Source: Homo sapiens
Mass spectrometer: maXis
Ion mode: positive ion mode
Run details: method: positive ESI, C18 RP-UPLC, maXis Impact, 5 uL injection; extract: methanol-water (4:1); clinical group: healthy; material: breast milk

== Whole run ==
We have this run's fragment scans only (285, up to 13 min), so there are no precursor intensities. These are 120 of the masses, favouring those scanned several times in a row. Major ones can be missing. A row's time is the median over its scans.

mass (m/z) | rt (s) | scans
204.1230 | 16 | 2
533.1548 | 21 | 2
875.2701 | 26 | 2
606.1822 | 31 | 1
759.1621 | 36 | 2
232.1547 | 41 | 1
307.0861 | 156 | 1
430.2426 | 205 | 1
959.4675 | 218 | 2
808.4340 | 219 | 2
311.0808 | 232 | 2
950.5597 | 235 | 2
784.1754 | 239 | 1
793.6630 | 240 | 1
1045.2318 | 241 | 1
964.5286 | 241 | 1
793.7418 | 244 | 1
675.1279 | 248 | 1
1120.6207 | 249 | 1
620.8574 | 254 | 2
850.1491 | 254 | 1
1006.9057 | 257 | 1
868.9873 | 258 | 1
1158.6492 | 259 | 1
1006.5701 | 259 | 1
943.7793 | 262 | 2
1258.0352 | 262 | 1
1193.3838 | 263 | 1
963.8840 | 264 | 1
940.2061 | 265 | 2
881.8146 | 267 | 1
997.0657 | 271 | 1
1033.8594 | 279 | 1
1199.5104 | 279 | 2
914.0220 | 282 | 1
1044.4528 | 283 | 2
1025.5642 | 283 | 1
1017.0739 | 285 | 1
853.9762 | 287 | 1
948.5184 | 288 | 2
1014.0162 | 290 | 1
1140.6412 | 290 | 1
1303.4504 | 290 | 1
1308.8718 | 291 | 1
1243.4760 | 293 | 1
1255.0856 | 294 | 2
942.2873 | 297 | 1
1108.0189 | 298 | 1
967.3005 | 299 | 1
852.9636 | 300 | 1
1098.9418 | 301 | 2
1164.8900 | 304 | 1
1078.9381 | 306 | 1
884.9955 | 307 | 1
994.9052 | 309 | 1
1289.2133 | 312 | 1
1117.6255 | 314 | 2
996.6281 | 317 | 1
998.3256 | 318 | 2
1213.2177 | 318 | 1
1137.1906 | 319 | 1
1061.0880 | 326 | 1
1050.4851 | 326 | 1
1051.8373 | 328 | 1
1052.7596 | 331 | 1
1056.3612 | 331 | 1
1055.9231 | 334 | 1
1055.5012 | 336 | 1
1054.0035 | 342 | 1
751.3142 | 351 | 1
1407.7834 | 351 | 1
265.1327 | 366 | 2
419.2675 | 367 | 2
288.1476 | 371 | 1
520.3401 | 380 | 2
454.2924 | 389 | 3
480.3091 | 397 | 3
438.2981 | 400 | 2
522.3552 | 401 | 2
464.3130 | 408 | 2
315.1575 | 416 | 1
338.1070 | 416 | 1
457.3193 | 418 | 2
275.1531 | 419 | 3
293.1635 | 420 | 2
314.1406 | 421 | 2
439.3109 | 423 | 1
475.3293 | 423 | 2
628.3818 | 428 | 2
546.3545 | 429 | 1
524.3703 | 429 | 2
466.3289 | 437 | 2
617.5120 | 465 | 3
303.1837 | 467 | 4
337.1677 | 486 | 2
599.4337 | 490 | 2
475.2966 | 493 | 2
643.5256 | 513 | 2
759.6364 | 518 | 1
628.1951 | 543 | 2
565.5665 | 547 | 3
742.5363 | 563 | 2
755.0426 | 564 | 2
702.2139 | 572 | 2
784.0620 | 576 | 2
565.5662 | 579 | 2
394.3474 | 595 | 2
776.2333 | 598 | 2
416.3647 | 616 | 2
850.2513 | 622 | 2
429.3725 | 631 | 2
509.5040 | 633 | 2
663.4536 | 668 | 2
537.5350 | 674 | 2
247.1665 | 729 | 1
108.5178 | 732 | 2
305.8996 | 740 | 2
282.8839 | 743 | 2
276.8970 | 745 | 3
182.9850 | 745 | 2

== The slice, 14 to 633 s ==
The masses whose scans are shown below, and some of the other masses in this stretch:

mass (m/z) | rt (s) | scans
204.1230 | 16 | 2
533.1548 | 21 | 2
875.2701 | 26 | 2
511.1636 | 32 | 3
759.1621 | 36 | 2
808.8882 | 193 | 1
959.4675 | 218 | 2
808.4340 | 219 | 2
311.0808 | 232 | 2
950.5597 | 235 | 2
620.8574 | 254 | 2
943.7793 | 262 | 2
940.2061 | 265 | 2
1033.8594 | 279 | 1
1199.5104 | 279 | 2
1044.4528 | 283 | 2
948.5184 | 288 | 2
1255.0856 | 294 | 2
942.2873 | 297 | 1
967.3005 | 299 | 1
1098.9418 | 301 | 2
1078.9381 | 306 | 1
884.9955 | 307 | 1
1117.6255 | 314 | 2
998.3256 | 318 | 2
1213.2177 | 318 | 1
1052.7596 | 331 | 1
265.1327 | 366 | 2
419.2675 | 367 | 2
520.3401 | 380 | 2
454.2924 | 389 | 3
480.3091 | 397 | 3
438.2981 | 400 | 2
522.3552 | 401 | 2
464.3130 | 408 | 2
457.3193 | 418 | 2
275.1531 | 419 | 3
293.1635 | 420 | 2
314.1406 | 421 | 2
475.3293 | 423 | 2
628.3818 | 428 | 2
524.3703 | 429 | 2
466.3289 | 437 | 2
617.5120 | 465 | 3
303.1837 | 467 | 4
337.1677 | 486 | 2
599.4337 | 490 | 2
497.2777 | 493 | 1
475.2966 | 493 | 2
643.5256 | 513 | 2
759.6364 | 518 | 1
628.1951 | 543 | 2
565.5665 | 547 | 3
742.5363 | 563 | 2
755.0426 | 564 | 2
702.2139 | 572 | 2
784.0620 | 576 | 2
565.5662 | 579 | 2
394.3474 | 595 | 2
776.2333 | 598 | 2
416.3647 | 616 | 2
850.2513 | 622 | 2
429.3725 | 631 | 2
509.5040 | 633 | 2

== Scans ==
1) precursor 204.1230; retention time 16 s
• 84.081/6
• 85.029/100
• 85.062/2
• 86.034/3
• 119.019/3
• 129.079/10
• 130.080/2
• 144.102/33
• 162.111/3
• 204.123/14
Composition C9H18NO4+; not identified further. (p = 1.00).
Peaks:
  204.123 precursor
  144.102 C7H14NO2+ loss of C2H4O2
  85.029 C4H5O2+ loss of C5H13NO2
  84.081 C5H10N+ loss of C4H8O4

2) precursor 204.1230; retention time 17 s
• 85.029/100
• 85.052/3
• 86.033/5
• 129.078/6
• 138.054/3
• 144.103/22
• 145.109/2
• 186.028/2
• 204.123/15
Composition C9H18NO4+; not identified further. This scan alone may not settle the call. (p = 0.98).
Peaks:
  204.123 precursor
  144.103 C7H14NO2+ loss of C2H4O2
  85.029 C4H5O2+ loss of C5H13NO2

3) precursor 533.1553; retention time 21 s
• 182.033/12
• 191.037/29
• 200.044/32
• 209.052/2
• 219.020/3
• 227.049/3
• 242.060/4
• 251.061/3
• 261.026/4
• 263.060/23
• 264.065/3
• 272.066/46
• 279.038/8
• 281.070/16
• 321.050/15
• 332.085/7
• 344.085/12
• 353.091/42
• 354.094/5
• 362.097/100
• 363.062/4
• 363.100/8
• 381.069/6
Formula candidates: C20H29N4O11S+ 0.11. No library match.

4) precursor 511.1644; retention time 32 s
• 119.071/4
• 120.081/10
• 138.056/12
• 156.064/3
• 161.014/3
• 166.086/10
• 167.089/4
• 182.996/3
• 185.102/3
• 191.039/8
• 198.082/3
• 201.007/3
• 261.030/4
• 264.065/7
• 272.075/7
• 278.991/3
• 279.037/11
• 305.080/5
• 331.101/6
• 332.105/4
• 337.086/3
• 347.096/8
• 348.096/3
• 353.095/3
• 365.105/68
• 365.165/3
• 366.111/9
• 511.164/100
Small ions: 120.081 C8H10N+, 119.071 C5H11O3+. No confident formula. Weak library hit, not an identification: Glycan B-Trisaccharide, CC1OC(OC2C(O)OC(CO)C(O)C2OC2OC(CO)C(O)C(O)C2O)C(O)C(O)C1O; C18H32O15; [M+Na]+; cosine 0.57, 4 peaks.

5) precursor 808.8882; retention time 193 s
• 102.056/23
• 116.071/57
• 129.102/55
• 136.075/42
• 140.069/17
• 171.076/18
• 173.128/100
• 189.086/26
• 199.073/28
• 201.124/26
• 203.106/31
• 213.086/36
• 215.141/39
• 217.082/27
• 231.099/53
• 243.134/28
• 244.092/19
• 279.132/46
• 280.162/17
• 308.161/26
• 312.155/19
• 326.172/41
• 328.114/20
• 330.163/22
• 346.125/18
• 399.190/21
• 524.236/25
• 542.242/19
Small ions: 116.071 C5H10NO2+, 102.056 C4H8NO2+. No confident formula. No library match.

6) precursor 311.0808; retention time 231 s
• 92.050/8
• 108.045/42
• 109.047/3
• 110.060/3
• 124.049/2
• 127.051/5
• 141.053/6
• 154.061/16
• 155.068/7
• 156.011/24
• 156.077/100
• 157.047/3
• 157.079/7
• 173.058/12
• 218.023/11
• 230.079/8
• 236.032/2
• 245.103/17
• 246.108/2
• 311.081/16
Likely Sulfadimethoxine, COc1cc(NS(=O)(=O)c2ccc(N)cc2)nc(OC)n1 (C12H14N4O4S, [M+H]+). (p = 0.78). Likely class: Benzene and substituted derivatives.
Possible structures for C12H14N4O4S [M+H]+ (probability):
  Sulfadimethoxine, COc1cc(NS(=O)(=O)c2ccc(N)cc2)nc(OC)n1: 0.78
  sulphamoprine, COc1cc(OC)nc(NS(=O)(=O)c2ccc(N)cc2)n1: 0.09
  Sulfadoxine, COc1ncnc(NS(=O)(=O)c2ccc(N)cc2)c1OC: 0.05
  something else: 0.08
Peaks:
  311.081 precursor
  245.103 C12H13N4O2+ loss of H2O2S
  218.023 C6H8N3O4S+ (*S(=O)(=O)Nc1cc(OC)nc(OC)n1)
  173.058 C9H7N3O+•
  156.077 C6H10N3O2+ (*Nc1cc(OC)nc(OC)n1)
  156.011 C4H4N4OS+•
  154.061 C6H8N3O2+ (*Nc1cc(OC)nc(OC)n1)
  127.051 C5H7N2O2+ loss of C7H8N2O2S
  108.045 C6H6NO+
  92.050 C6H6N+ (*c1ccc(N)cc1)

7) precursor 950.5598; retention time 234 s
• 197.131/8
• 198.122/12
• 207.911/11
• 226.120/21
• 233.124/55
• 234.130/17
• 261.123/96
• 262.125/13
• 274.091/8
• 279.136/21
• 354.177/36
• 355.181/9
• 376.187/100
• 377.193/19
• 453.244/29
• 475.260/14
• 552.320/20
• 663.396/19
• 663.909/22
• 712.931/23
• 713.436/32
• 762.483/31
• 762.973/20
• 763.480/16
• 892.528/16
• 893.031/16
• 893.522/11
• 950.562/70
No confident formula. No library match.

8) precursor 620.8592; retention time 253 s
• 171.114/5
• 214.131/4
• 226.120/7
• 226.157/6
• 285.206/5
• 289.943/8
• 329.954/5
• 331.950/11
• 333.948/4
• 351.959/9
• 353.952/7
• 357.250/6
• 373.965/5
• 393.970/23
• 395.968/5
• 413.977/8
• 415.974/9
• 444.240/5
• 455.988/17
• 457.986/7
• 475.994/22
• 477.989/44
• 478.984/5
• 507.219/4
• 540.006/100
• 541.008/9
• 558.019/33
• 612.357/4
Reads as inorganic or metal-containing ion. (p = 0.80)

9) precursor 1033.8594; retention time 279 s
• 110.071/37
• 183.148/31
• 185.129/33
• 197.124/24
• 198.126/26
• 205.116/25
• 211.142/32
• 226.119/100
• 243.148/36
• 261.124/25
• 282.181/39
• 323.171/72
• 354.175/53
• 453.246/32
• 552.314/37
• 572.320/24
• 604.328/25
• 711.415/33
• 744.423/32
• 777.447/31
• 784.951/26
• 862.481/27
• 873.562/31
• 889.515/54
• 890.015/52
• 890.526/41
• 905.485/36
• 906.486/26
Small ions: 110.071 C5H8N3+. Often a marker: 110.071 (histidine immonium); isomers are possible. No confident formula. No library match.

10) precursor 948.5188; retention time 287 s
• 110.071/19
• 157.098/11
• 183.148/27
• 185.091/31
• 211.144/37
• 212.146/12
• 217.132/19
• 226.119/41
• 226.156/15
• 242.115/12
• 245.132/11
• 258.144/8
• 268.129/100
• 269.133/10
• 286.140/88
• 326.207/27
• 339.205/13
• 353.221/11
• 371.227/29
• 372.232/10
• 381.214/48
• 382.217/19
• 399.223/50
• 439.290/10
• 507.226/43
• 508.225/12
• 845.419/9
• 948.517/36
Small ions: 157.098 C7H13N2O2+, 110.071 C5H8N3+. Often a marker: 110.071 (histidine immonium); isomers are possible. No confident formula. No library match.

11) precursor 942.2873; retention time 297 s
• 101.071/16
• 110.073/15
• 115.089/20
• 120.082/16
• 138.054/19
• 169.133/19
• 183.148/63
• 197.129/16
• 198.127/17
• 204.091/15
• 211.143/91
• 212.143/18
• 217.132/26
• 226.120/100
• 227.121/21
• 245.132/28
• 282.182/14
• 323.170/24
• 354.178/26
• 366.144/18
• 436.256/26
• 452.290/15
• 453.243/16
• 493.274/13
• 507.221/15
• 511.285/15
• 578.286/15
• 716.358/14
Small ions: 120.082 C8H10N+, 101.071 C4H9N2O+. Often a marker: 120.082 (phenylalanine immonium); isomers are possible. No confident formula. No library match.

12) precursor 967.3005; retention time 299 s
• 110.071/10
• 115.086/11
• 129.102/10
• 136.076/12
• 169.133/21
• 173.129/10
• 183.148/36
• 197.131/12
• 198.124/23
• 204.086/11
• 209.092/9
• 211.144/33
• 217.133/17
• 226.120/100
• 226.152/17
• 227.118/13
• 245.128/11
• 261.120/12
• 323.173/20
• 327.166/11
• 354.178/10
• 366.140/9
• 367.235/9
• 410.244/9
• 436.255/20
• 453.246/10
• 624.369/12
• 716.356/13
Small ions: 173.129 C8H17N2O2+, 136.076 C8H10NO+, 115.086 C5H11N2O+. No confident formula. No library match.

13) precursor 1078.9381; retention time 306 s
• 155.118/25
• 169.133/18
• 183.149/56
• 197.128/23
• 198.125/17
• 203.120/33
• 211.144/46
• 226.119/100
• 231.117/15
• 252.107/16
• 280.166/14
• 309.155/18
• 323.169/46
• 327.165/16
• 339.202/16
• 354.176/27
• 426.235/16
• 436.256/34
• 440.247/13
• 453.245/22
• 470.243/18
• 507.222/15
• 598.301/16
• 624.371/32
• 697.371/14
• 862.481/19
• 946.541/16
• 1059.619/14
Small ions: 155.118 C8H15N2O+. No confident formula. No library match.

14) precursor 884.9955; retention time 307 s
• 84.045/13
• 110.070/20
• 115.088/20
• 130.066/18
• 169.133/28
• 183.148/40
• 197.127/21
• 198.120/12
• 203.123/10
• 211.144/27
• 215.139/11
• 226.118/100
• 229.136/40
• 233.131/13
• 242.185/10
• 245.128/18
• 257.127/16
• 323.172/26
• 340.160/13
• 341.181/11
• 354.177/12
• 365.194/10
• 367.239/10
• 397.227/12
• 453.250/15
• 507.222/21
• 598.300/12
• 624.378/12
Small ions: 130.066 C9H8N+, 84.045 C4H6NO+. Often a marker: 130.066 (indole methylene); isomers are possible. No confident formula. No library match.

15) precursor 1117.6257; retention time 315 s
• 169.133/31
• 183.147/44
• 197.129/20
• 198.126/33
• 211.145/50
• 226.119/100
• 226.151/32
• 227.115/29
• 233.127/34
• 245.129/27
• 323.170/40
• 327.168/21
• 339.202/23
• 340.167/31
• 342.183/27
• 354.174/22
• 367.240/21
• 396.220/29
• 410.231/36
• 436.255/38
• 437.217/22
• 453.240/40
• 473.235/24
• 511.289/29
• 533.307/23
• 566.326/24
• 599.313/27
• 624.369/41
No confident formula. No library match.

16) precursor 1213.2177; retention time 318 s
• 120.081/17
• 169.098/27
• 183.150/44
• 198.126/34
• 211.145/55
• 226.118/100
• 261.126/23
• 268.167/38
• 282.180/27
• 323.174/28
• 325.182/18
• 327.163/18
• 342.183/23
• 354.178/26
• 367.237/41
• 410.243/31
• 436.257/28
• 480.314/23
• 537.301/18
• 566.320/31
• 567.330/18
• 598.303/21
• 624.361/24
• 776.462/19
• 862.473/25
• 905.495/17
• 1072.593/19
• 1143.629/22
Small ions: 169.098 C8H13N2O2+, 120.081 C8H10N+. Often a marker: 120.081 (phenylalanine immonium); isomers are possible. No confident formula. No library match.

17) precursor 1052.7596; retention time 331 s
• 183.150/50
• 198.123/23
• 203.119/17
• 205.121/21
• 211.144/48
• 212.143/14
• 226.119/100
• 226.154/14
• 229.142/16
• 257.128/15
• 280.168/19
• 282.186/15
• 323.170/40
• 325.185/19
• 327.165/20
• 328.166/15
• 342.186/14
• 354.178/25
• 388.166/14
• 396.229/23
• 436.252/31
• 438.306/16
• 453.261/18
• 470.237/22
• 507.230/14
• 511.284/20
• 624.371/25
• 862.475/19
No confident formula. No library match.

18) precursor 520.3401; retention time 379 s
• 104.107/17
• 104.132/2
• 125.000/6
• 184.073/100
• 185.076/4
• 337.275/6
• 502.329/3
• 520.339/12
LPC 18:2, C26H50NO7P, [M+H]+; lysophosphatidylcholine by its class-specific fragments.
Peaks:
  520.339 precursor
  337.275 C21H37O3+ loss of C5H14NO4P
  184.073 C5H15NO4P+
  125.000 C2H6O4P+
  104.107 C5H14NO+

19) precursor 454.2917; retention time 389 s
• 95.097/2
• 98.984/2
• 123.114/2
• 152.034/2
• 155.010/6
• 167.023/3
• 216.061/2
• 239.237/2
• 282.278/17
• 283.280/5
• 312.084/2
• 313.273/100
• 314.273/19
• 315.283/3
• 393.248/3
Lipid: LPE 16:0 (C21H44NO7P, [M+H]+).
Peaks:
  313.273 C19H37O3+ loss of C2H8NO4P
  155.010 C3H8O5P+

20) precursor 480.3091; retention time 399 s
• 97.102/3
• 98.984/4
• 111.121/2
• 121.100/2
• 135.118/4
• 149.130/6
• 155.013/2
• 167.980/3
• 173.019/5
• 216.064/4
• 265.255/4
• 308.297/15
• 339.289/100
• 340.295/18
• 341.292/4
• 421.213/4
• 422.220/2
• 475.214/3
[M+H]+ of LPE 18:1, C23H46NO7P (rule-based lipid annotation). The chain is known only by its carbons and double bonds.
Peaks:
  339.289 C21H39O3+ loss of C2H8NO4P
  135.118 C10H15+

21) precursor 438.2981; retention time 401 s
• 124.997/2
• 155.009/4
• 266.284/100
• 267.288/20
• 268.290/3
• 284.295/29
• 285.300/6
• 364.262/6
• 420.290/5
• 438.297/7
Ion C21H45NO6P+, likely [M+H]+ of C21H44NO6P; structure open. (p = 0.97). Likely class: Glycerophospholipids.
Peaks:
  438.297 precursor
  420.290 C21H43NO5P+ loss of H2O
  364.262 C18H39NO4P+ loss of C3H6O2
  284.295 C18H38NO+ loss of C3H7O5P
  266.284 C18H36N+ loss of C3H9O6P

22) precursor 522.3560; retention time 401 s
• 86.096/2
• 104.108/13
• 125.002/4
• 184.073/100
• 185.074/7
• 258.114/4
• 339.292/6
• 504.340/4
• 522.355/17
lysophosphatidylcholine; LPC 18:1; C26H52NO7P; [M+H]+.
Peaks:
  522.355 precursor
  184.073 C5H15NO4P+
  104.108 C5H14NO+

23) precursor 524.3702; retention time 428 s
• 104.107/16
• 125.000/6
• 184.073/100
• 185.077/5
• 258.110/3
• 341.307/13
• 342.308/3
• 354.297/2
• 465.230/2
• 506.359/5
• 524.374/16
LPC 18:0, C26H54NO7P, [M+H]+; lysophosphatidylcholine by its class-specific fragments. Branching and the place of the chain on the backbone are not determined.
Peaks:
  524.374 precursor
  506.359 C26H53NO6P+ loss of H2O
  341.307 C21H41O3+ loss of C5H14NO4P
  184.073 C5H15NO4P+
  125.000 C2H6O4P+
  104.107 C5H14NO+

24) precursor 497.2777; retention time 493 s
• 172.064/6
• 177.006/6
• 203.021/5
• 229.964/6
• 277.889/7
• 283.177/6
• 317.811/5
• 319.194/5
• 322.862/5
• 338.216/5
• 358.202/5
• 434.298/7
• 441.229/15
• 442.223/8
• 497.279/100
Composition C28H43NaO4P+; not identified further. This ion alone may not settle the call.

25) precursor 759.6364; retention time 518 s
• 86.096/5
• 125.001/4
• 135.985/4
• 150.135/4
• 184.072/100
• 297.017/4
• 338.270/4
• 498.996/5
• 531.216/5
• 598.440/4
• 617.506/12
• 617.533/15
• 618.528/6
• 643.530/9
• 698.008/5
Lipid: SM 38:1;O2 (C43H87N2O6P, [M+H]+).
Peaks:
  617.506 C34H70N2O5P+ loss of C9H18O
  338.270 C20H36NO3+
  125.001 C2H6O4P+
  86.096 C5H12N+

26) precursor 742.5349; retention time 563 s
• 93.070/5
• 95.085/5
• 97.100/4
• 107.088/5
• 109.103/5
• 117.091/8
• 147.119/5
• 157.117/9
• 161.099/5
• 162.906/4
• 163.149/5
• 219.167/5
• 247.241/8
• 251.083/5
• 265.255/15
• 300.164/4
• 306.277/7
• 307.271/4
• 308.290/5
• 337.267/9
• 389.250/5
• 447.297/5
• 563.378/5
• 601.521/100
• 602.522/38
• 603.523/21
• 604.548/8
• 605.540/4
Fragments are those of a phosphatidylethanolamine. Mass fits PE 36:3, C41H76NO8P, as [M+H]+.
Peaks:
  601.521 C39H69O4+ loss of C2H8NO4P
  389.250 C27H33O2+
  251.083 C13H16O3P+
  163.149 C12H19+
  117.091 C6H13O2+
  95.085 C7H11+
  93.070 C7H9+

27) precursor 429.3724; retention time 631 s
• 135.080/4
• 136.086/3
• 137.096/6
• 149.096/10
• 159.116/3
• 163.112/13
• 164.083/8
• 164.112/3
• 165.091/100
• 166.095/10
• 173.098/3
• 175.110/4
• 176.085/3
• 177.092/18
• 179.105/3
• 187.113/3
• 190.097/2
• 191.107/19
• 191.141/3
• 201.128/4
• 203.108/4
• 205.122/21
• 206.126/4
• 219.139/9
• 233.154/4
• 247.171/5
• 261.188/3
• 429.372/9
Composition C29H49O2+; not identified further. (p = 0.98). Likely class: Prenol lipids.
Possible structures for C29H48O2 [M+H]+ (probability):
  Cc1c(C)c2c(c(C)c1O)CCC(C)(C=CCC(C)CCCC(C)CCCC(C)C)O2: 0.26
  something else: 0.74
Peaks:
  429.372 precursor
  247.171 C16H23O2+ loss of C13H26
  219.139 C14H19O2+
  205.122 C13H17O2+
  203.108 C13H15O2+
  191.107 C12H15O2+
  177.092 C11H13O2+
  165.091 C10H13O2+
  163.112 C11H15O+
  149.096 C10H13O+
  137.096 C9H13O+
  135.080 C9H11O+

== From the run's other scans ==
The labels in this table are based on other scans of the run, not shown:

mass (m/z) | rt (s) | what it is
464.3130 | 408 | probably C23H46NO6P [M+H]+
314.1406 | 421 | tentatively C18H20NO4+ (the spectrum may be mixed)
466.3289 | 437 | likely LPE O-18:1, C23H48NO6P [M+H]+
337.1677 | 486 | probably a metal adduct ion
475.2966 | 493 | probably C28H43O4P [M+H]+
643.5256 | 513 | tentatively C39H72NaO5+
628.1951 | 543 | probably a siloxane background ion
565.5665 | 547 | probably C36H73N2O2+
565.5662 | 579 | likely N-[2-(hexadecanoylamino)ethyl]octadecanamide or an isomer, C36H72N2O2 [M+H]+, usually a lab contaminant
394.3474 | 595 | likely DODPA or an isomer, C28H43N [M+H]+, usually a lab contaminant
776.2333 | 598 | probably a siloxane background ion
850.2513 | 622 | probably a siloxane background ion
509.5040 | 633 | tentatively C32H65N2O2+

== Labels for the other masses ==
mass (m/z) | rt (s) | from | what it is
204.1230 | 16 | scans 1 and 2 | C9H18NO4+
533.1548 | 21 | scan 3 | unknown
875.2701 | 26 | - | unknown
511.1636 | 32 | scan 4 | unknown
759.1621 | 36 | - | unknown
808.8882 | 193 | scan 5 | unknown
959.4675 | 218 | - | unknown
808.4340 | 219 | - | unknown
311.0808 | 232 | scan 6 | likely Sulfadimethoxine, C12H14N4O4S [M+H]+, often an added standard
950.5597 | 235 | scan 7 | unknown
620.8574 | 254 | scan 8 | probably an inorganic or metal-containing ion
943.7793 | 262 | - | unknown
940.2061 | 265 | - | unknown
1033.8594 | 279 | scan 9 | unknown
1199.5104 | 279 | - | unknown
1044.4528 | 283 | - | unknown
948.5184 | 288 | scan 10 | unknown
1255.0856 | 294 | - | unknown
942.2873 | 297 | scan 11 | unknown
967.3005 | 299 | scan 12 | unknown
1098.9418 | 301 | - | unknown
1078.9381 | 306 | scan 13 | unknown
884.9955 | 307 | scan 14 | unknown
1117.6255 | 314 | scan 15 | unknown
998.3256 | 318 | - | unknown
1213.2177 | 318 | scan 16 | unknown
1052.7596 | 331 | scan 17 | unknown
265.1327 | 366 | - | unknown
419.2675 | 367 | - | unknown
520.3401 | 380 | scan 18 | LPC 18:2, C26H50NO7P [M+H]+
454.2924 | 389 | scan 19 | LPE 16:0, C21H44NO7P [M+H]+
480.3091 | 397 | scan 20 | LPE 18:1, C23H46NO7P [M+H]+
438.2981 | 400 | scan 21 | probably C21H44NO6P [M+H]+
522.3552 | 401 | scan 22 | LPC 18:1, C26H52NO7P [M+H]+
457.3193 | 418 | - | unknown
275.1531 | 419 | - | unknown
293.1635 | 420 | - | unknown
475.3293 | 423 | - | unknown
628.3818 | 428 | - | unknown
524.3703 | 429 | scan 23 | LPC 18:0, C26H54NO7P [M+H]+
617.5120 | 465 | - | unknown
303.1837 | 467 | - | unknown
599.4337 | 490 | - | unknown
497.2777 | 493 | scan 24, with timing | probably [M+Na]+ of the molecule that gives 475.2966 (C28H43O4P)
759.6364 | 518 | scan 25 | SM 38:1;O2, C43H87N2O6P [M+H]+
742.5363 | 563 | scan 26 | PE 36:3, C41H76NO8P [M+H]+
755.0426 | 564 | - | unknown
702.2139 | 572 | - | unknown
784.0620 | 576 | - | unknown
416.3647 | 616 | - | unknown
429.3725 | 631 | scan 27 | C29H49O2+

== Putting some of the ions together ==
- At 493 s, 2 masses probably come from one molecule, C28H43O4P: 475.2966 [M+H]+ and 497.2777 [M+Na]+.